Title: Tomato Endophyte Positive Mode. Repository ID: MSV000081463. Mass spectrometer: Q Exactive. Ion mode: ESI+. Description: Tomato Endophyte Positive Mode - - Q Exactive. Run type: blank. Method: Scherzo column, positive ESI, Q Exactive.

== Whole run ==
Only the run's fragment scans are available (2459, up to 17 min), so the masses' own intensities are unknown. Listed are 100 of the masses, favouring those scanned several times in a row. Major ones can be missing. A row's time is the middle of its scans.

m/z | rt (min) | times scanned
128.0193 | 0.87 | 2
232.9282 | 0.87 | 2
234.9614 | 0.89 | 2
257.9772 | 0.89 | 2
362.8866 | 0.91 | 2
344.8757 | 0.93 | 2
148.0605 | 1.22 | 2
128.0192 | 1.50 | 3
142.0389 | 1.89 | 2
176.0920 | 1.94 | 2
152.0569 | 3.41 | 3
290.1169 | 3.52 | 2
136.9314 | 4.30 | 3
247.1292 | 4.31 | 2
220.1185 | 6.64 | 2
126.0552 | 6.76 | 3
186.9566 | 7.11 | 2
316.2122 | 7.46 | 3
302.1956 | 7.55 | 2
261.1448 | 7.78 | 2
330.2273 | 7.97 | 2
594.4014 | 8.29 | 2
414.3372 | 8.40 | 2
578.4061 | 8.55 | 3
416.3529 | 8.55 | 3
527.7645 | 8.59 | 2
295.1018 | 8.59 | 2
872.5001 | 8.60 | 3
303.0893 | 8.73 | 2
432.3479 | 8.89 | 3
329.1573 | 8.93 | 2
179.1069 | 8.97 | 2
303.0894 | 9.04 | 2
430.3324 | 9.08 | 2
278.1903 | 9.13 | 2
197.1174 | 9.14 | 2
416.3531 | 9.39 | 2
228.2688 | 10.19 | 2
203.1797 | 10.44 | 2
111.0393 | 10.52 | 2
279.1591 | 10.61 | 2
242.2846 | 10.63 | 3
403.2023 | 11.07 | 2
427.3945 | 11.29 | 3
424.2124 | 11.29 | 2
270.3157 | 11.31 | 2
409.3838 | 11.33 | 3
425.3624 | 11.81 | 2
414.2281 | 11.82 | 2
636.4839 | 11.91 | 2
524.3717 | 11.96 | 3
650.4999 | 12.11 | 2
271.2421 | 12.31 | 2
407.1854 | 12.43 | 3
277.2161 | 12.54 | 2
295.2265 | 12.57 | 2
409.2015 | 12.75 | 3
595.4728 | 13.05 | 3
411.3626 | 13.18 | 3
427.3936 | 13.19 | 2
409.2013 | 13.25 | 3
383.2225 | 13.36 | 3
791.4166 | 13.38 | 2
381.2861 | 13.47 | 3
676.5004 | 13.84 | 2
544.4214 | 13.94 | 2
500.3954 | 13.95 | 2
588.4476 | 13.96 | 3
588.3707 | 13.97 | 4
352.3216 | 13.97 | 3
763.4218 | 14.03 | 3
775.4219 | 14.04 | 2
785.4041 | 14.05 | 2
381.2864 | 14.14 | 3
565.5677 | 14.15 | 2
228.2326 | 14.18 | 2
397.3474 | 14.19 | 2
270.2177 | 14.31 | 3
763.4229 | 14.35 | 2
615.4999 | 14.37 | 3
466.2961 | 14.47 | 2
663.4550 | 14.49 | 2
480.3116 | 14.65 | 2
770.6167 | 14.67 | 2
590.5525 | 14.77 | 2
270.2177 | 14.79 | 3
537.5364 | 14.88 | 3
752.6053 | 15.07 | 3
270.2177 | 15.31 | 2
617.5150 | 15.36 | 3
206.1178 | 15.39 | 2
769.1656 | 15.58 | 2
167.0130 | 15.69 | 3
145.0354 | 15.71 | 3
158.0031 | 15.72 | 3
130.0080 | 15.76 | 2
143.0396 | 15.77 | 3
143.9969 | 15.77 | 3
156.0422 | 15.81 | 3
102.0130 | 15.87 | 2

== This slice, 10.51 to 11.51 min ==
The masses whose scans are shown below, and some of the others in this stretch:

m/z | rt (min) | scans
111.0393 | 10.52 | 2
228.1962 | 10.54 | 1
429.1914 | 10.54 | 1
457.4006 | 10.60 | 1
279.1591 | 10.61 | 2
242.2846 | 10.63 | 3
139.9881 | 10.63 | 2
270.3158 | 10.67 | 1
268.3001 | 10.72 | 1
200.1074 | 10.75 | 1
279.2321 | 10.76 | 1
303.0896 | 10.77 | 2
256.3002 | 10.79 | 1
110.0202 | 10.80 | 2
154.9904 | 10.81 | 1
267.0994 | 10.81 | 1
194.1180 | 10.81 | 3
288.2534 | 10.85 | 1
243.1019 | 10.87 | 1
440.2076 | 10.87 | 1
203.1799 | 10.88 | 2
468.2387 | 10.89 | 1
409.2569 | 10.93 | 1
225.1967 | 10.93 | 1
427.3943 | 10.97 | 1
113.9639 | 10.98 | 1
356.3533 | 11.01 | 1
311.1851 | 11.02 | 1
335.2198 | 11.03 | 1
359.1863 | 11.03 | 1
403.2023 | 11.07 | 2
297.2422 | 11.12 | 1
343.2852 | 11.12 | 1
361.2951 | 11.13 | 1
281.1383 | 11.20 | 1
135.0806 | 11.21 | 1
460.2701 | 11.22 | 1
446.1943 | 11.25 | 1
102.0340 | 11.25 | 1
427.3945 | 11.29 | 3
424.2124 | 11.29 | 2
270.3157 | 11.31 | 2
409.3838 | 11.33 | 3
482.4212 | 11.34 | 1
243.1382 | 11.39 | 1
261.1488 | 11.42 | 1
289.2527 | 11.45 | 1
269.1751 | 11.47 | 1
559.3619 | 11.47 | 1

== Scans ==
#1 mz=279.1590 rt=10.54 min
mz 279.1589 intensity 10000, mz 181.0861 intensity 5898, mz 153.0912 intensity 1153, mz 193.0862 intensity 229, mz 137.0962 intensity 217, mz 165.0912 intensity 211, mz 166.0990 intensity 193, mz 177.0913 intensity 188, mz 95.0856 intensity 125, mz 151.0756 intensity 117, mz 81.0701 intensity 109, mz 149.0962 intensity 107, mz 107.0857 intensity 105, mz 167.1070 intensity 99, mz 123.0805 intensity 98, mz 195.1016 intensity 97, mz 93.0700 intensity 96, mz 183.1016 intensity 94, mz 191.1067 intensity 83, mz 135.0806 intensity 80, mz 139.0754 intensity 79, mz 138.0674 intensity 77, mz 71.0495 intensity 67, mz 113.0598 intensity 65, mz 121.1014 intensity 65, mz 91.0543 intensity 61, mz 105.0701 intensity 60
C16H23O4+; most likely C16H22O4 as [M+H]+. No structure assigned.
Peak formulas, by exact mass:
  m/z 279.1589 precursor
  m/z 181.0861 C10H13O3+
  m/z 153.0912 C9H13O2+

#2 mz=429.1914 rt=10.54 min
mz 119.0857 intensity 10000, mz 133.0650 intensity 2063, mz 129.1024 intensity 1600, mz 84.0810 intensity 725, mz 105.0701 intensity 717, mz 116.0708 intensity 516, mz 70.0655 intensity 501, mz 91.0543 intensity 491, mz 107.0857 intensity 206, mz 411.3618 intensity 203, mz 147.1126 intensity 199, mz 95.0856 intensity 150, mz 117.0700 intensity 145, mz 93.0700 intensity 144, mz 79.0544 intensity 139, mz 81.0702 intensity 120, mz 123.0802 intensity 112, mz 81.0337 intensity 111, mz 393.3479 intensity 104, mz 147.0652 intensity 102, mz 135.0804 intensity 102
By mass alone: 129.1024 C6H13N2O+, 119.0857 C9H11+, 116.0708 C5H10NO2+, 105.0701 C8H9+, 84.0810 C5H10N+, 70.0655 C4H8N+.

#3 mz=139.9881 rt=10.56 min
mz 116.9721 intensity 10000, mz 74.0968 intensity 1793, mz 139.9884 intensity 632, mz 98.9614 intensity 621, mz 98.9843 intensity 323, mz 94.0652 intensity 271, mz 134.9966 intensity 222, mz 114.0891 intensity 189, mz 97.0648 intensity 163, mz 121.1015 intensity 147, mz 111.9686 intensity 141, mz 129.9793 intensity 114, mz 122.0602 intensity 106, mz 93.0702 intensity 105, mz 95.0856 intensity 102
Reads as inorganic or metal-containing ion.

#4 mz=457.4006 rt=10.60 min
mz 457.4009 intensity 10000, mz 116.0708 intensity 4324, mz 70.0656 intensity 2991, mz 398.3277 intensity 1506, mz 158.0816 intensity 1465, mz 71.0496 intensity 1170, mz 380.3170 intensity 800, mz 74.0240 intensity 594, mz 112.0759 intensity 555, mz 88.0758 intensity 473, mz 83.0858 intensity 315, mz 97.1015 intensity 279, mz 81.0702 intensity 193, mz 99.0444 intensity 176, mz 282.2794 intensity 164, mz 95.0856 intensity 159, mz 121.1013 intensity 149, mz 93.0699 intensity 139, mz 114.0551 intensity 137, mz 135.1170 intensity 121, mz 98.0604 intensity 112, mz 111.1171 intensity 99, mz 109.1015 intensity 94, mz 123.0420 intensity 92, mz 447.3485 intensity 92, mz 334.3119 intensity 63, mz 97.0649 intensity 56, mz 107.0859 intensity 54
Mass differences fit C3H9N to 398.3277. Ranked ion formulas (unconfirmed): C26H53N2O4+ 0.64. If right, neutral C26H52N2O4, [M+H]+. If C26H53N2O4+: fragment formulas: 398.3277 C23H44NO4+, 380.3170 C23H42NO3+, 158.0816 C7H12NO3+, 116.0708 C5H10NO2+, 112.0759 C6H10NO+, 99.0444 C5H7O2+, 97.1015 C7H13+, 88.0758 C4H10NO+, 83.0858 C6H11+, 81.0702 C6H9+, 74.0240 C2H4NO2+, 71.0496 C4H7O+, 70.0656 C4H8N+.

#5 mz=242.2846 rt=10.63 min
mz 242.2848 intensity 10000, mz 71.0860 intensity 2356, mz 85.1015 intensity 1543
Ion formula C16H36N+; adduct and structure open.
Peak formulas, by exact mass:
  m/z 242.2848 precursor
  m/z 85.1015 C6H13+
  m/z 71.0860 C5H11+

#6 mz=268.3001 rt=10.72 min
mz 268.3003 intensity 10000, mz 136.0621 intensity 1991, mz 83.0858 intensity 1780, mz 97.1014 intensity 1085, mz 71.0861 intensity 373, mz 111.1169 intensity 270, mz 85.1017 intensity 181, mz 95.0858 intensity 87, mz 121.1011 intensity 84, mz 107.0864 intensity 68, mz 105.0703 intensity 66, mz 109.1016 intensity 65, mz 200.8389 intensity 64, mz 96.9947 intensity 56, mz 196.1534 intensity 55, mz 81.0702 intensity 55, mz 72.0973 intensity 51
Ion formula C18H38N+; adduct and structure open.
Peak formulas, by exact mass:
  m/z 268.3003 precursor
  m/z 111.1169 C8H15+
  m/z 97.1014 C7H13+
  m/z 95.0858 C7H11+
  m/z 85.1017 C6H13+
  m/z 83.0858 C6H11+
  m/z 71.0861 C5H11+

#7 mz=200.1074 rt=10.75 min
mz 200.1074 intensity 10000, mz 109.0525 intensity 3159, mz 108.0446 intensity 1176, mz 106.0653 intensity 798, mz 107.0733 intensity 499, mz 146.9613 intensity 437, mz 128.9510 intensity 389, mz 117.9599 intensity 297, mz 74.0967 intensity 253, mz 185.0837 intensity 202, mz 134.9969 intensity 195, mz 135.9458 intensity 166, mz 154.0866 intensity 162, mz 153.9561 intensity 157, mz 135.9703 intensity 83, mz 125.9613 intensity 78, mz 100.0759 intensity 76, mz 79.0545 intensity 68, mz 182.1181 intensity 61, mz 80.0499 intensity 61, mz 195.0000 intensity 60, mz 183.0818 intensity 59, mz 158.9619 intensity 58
C13H14NO+; most likely C13H13NO as [M+H]+. No structure assigned.
Possible structures for C13H13NO [M+H]+ (probability):
  p-(p-Toluidino)phenol, Cc1ccc(Nc2ccc(O)cc2)cc1, p=0.16
  4-(2-methylanilino)phenol, Cc1ccccc1Nc1ccc(O)cc1, p=0.03
  something else, p=0.81
Peak formulas, by exact mass:
  m/z 200.1074 precursor
  m/z 109.0525 C6H7NO+•
  m/z 108.0446 C6H6NO+
  m/z 107.0733 C7H9N+•
  m/z 106.0653 C7H8N+

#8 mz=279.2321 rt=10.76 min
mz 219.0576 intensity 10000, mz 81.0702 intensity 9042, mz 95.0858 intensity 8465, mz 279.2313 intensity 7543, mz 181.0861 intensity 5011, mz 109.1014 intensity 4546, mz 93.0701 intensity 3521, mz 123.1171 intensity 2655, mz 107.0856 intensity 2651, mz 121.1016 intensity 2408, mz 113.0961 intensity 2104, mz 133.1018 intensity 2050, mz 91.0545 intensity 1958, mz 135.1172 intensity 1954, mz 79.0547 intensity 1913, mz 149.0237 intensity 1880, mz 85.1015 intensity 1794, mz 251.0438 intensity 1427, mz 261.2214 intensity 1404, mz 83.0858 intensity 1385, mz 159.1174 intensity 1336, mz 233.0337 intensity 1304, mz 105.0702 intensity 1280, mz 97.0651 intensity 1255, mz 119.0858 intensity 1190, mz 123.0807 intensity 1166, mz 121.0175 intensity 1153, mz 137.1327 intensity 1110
Ion formula C18H31O2+; adduct and structure open.
Peak formulas, by exact mass:
  m/z 279.2313 precursor
  m/z 261.2214 C18H29O+
  m/z 137.1327 C10H17+
  m/z 135.1172 C10H15+
  m/z 133.1018 C10H13+
  m/z 123.1171 C9H15+
  m/z 123.0807 C8H11O+
  m/z 121.1016 C9H13+
  m/z 119.0858 C9H11+
  m/z 113.0961 C7H13O+
  m/z 109.1014 C8H13+
  m/z 107.0856 C8H11+
  m/z 105.0702 C8H9+
  m/z 97.0651 C6H9O+
  m/z 95.0858 C7H11+
  m/z 93.0701 C7H9+
  m/z 91.0545 C7H7+
  m/z 85.1015 C6H13+
  m/z 83.0858 C6H11+
  m/z 81.0702 C6H9+
  m/z 79.0547 C6H7+

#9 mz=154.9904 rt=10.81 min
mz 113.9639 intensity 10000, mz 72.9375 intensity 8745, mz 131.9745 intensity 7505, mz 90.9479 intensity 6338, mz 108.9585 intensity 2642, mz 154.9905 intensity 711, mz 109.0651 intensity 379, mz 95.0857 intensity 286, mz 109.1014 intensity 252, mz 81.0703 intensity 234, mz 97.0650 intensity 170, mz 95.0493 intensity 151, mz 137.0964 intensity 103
Reads as inorganic or metal-containing ion.

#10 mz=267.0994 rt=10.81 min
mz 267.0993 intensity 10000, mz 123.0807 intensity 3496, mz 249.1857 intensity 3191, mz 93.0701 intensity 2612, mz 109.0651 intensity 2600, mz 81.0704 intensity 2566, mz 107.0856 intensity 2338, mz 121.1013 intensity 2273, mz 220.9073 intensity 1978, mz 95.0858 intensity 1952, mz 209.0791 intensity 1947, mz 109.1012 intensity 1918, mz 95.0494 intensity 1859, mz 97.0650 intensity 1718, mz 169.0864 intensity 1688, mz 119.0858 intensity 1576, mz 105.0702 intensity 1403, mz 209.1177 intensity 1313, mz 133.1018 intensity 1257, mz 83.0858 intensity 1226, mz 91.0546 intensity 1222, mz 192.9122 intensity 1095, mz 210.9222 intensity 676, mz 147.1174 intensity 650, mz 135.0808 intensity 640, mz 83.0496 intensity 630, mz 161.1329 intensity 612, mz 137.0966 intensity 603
Tentative composition C15H16NaO3+.
Peak formulas, by exact mass:
  m/z 267.0993 precursor
  m/z 169.0864 C9H13O3+
  m/z 147.1174 C11H15+
  m/z 137.0966 C9H13O+
  m/z 135.0808 C9H11O+
  m/z 133.1018 C10H13+
  m/z 123.0807 C8H11O+
  m/z 121.1013 C9H13+
  m/z 119.0858 C9H11+
  m/z 109.1012 C8H13+
  m/z 109.0651 C7H9O+
  m/z 107.0856 C8H11+
  m/z 105.0702 C8H9+
  m/z 97.0650 C6H9O+
  m/z 95.0858 C7H11+
  m/z 95.0494 C6H7O+
  m/z 93.0701 C7H9+
  m/z 91.0546 C7H7+
  m/z 83.0858 C6H11+
  m/z 83.0496 C5H7O+
  m/z 81.0704 C6H9+

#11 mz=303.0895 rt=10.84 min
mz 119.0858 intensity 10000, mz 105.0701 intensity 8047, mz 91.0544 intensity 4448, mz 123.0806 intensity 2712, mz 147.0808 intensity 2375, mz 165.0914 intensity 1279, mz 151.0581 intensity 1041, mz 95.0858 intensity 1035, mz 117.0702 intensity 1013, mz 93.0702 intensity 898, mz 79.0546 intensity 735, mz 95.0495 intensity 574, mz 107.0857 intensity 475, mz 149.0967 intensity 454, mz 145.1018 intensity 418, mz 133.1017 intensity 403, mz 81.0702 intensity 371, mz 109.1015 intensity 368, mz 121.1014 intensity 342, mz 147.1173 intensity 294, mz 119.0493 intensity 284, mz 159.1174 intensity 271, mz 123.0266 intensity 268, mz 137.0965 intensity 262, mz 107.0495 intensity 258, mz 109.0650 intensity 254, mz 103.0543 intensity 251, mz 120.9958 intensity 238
Tentative composition C16H15O6+.
Peak formulas, by exact mass:
  m/z 147.0808 C10H11O+
  m/z 123.0806 C8H11O+
  m/z 119.0858 C9H11+
  m/z 117.0702 C9H9+
  m/z 107.0857 C8H11+
  m/z 105.0701 C8H9+
  m/z 95.0495 C6H7O+
  m/z 93.0702 C7H9+
  m/z 91.0544 C7H7+
  m/z 79.0546 C6H7+

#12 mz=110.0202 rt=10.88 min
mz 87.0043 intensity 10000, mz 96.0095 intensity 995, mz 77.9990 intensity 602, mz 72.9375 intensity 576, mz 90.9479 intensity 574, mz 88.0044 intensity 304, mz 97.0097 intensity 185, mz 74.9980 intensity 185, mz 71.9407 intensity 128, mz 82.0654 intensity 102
Reads as inorganic or metal-containing ion.

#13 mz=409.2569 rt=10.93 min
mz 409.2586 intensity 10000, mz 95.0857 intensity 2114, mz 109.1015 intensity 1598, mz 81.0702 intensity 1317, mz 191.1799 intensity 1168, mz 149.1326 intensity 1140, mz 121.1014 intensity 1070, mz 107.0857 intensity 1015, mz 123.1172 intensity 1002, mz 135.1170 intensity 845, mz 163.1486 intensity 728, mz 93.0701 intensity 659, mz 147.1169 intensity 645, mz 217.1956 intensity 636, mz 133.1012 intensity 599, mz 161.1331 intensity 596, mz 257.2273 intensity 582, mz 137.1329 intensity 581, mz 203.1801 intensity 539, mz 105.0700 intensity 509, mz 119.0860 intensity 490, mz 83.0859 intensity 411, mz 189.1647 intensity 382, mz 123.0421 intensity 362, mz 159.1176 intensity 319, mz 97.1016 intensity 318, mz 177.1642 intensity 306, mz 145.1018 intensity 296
By mass alone: 163.1486 C12H19+, 161.1331 C12H17+, 159.1176 C12H15+, 149.1326 C11H17+, 147.1169 C11H15+, 145.1018 C11H13+, 137.1329 C10H17+, 135.1170 C10H15+, 133.1012 C10H13+, 123.1172 C9H15+, 121.1014 C9H13+, 119.0860 C9H11+, 109.1015 C8H13+, 107.0857 C8H11+, 105.0700 C8H9+, 97.1016 C7H13+, 95.0857 C7H11+, 93.0701 C7H9+, 83.0859 C6H11+, 81.0702 C6H9+. Ranked ion formulas (unconfirmed): C23H37O6+ 0.40.

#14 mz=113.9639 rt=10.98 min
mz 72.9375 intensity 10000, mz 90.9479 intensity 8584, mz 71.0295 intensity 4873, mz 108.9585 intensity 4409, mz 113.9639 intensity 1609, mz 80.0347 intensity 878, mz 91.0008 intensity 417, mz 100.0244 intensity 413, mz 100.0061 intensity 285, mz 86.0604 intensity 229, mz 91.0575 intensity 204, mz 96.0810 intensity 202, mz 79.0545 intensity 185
Probably not a sample metabolite as such: iron adduct ion, FeC2H4NO+.

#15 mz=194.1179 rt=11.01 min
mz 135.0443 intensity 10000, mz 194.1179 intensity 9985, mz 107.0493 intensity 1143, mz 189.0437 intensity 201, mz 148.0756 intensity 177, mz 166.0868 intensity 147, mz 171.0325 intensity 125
[M]+ of C11H16NO2; a weak lead is (4-carboxyphenyl)methyl-trimethylazanium, C[N+](C)(C)Cc1ccc(C(=O)O)cc1 or something close to it.
Possible structures for C11H16NO2 [M]+ (probability):
  (4-carboxyphenyl)methyl-trimethylazanium, C[N+](C)(C)Cc1ccc(C(=O)O)cc1, p=0.45
  (3-carboxyphenyl)methyl-trimethylazanium, C[N+](C)(C)Cc1cccc(C(=O)O)c1, p=0.06
  something else, p=0.49
Peak formulas, by exact mass:
  m/z 194.1179 precursor
  m/z 135.0443 C8H7O2+
  m/z 107.0493 C7H7O+

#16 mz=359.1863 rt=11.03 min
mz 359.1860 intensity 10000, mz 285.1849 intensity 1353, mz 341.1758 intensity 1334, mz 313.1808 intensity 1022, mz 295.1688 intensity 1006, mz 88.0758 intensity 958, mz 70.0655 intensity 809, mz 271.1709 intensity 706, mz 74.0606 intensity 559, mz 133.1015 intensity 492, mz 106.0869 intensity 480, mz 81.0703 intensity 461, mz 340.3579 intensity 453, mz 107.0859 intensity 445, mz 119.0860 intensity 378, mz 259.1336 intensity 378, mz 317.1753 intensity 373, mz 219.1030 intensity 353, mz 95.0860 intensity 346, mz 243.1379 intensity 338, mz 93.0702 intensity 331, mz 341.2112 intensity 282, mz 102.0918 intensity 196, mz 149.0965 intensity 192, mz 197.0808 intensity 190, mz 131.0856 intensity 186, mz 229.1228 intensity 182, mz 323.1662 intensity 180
Mass differences fit H2O to 341.1758, 2 H2O to 323.1662, C2H2O to 317.1753, CH2O2 to 313.1808. By mass alone: 149.0965 C10H13O+, 133.1015 C10H13+, 131.0856 C10H11+, 119.0860 C9H11+, 107.0859 C8H11+, 106.0869 C4H12NO2+, 102.0918 C5H12NO+, 95.0860 C7H11+, 93.0702 C7H9+, 88.0758 C4H10NO+, 81.0703 C6H9+, 74.0606 C3H8NO+, 70.0655 C4H8N+. Commonly read as 70.0655 (proline immonium), though other structures fit.

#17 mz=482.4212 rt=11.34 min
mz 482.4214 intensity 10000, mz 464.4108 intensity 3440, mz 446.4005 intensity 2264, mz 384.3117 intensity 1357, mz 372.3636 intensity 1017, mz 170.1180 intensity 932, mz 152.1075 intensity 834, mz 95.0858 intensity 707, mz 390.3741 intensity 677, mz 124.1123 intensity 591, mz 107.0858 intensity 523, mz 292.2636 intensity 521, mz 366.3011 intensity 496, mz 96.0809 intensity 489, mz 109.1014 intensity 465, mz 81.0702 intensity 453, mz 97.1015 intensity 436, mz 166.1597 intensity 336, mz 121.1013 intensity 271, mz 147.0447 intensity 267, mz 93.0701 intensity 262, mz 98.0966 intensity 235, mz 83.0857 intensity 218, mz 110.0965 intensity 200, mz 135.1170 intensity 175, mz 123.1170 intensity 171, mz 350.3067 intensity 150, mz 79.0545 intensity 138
Ion formula C29H56NO4+; adduct and structure open.
Peak formulas, by exact mass:
  m/z 482.4214 precursor
  m/z 464.4108 C29H54NO3+
  m/z 446.4005 C29H52NO2+
  m/z 390.3741 C26H48NO+
  m/z 384.3117 C22H42NO4+
  m/z 372.3636 C26H46N+
  m/z 366.3011 C22H40NO3+
  m/z 350.3067 C22H40NO2+
  m/z 292.2636 C19H34NO+
  m/z 170.1180 C9H16NO2+
  m/z 166.1597 C11H20N+
  m/z 152.1075 C9H14NO+
  m/z 147.0447 C9H7O2+
  m/z 135.1170 C10H15+
  m/z 124.1123 C8H14N+
  m/z 123.1170 C9H15+
  m/z 121.1013 C9H13+
  m/z 110.0965 C7H12N+
  m/z 109.1014 C8H13+
  m/z 107.0858 C8H11+
  m/z 98.0966 C6H12N+
  m/z 97.1015 C7H13+
  m/z 96.0809 C6H10N+
  m/z 95.0858 C7H11+
  m/z 93.0701 C7H9+
  m/z 83.0857 C6H11+
  m/z 81.0702 C6H9+
  m/z 79.0545 C6H7+

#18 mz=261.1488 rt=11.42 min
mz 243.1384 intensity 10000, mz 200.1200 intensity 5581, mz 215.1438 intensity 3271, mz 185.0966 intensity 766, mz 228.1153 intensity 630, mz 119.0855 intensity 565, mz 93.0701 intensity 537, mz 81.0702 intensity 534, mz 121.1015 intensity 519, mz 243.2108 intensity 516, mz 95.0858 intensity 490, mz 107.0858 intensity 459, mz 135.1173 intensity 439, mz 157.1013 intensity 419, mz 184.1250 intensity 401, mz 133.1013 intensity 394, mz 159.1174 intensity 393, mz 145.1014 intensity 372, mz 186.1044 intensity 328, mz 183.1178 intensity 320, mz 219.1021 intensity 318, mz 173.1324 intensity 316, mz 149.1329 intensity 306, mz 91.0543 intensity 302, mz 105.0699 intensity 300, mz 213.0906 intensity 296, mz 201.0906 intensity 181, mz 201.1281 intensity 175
C16H21O3+; most likely C16H20O3 as [M+H]+. No structure assigned.
Possible structures for C16H20O3 [M+H]+ (probability):
  Lacinilene C 7-methyl ether, COc1cc2c(cc1C)C(C(C)C)=CC(=O)C2(C)O, p=0.28
  COc1c(C)cc(C(=CC(=O)O)C2CC2)c(C)c1C, p=0.07
  something else, p=0.65
Peak formulas, by exact mass:
  m/z 243.1384 C16H19O2+
  m/z 215.1438 C15H19O+
  m/z 200.1200 C14H16O+•
  m/z 185.0966 C13H13O+
  m/z 157.1013 C12H13+
  m/z 135.1173 C10H15+
  m/z 121.1015 C9H13+
  m/z 119.0855 C9H11+
  m/z 107.0858 C8H11+
  m/z 95.0858 C7H11+
  m/z 93.0701 C7H9+
  m/z 81.0702 C6H9+

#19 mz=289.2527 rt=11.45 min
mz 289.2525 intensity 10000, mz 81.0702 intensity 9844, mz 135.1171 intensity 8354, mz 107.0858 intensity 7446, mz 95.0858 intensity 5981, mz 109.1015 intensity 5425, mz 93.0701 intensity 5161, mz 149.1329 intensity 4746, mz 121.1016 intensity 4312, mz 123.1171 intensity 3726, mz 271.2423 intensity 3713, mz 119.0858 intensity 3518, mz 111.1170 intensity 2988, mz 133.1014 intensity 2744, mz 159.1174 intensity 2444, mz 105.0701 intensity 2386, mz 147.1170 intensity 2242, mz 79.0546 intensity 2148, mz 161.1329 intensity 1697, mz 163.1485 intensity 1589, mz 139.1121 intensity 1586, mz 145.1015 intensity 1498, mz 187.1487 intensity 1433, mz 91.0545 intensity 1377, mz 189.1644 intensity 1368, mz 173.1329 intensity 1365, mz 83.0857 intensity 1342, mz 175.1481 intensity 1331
Ion formula C20H33O+; adduct and structure open.
Peak formulas, by exact mass:
  m/z 289.2525 precursor
  m/z 271.2423 C20H31+
  m/z 189.1644 C14H21+
  m/z 187.1487 C14H19+
  m/z 175.1481 C13H19+
  m/z 173.1329 C13H17+
  m/z 163.1485 C12H19+
  m/z 161.1329 C12H17+
  m/z 159.1174 C12H15+
  m/z 149.1329 C11H17+
  m/z 147.1170 C11H15+
  m/z 145.1015 C11H13+
  m/z 139.1121 C9H15O+
  m/z 135.1171 C10H15+
  m/z 133.1014 C10H13+
  m/z 123.1171 C9H15+
  m/z 121.1016 C9H13+
  m/z 119.0858 C9H11+
  m/z 111.1170 C8H15+
  m/z 109.1015 C8H13+
  m/z 107.0858 C8H11+
  m/z 105.0701 C8H9+
  m/z 95.0858 C7H11+
  m/z 93.0701 C7H9+
  m/z 91.0545 C7H7+
  m/z 83.0857 C6H11+
  m/z 81.0702 C6H9+
  m/z 79.0546 C6H7+

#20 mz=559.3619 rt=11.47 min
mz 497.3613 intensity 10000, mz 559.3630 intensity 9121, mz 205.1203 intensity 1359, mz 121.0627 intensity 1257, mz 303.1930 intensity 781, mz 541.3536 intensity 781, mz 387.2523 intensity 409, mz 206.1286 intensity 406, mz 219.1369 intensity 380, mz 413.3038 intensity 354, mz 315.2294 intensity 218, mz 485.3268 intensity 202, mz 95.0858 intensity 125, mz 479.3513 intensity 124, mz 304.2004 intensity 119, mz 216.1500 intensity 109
Ranked ion formulas (unconfirmed): C32H48N4NaO3+ 0.09.

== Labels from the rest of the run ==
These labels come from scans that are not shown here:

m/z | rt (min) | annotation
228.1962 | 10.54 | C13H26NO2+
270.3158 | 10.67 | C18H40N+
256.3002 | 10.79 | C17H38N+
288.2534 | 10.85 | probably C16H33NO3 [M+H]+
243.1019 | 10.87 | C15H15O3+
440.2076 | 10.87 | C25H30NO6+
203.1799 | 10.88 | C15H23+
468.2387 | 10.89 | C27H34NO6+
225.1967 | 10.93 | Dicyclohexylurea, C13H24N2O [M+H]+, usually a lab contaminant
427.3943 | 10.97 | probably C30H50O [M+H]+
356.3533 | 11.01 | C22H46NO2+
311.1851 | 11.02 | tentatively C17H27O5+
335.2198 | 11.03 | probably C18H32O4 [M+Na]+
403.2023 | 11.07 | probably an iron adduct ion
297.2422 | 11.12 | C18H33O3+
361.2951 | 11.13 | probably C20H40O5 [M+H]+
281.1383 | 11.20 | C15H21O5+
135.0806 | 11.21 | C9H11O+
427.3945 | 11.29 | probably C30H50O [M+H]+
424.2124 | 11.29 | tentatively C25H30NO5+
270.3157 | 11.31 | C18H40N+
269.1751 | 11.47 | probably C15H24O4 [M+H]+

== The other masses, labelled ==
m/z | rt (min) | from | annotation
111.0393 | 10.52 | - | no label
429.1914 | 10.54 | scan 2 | no label
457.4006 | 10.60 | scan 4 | no label
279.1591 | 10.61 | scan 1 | probably C16H22O4 [M+H]+
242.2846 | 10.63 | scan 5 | C16H36N+
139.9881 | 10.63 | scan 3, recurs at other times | probably an inorganic or metal-containing ion (perhaps background, or a peak's tail)
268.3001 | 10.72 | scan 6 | C18H38N+
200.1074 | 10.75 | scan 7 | probably C13H13NO [M+H]+
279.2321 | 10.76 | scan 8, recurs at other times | C18H31O2+ (perhaps background, or a peak's tail)
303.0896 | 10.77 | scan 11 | tentatively C16H15O6+
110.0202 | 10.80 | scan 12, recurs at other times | probably an inorganic or metal-containing ion (perhaps background, or a peak's tail)
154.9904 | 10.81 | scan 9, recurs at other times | probably an inorganic or metal-containing ion (perhaps background, or a peak's tail)
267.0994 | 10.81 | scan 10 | tentatively C15H16NaO3+
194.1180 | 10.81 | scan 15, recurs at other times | tentatively (4-carboxyphenyl)methyl-trimethylazanium or an isomer, C11H16NO2 [M]+, usually a lab contaminant (perhaps background, or a peak's tail)
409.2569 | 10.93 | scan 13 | no label
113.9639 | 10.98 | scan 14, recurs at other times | probably an iron adduct ion (perhaps background, or a peak's tail)
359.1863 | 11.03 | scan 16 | no label
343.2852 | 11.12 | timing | probably [M+H-H2O]+ of the molecule that gives 361.2951 (C20H40O5)
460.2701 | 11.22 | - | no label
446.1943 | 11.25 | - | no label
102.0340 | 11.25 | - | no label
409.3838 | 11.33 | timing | probably [M+H-H2O]+ of the molecule that gives 427.3945 (C30H50O)
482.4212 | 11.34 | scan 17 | C29H56NO4+
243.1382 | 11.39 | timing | probably [M+H-H2O]+ of the molecule that gives 261.1488 (C16H20O3)
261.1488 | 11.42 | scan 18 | probably C16H20O3 [M+H]+
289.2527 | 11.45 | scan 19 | C20H33O+
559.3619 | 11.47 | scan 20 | no label

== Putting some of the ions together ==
- At 11.13 min, 2 masses probably come from one molecule, C20H40O5: 361.2951 [M+H]+ and 343.2852 [M+H-H2O]+.
- At 11.29 min, 2 masses probably come from one molecule, C30H50O: 427.3945 [M+H]+ and 409.3838 [M+H-H2O]+.
- At 11.42 min, 2 masses probably come from one molecule, C16H20O3: 261.1488 [M+H]+ and 243.1382 [M+H-H2O]+.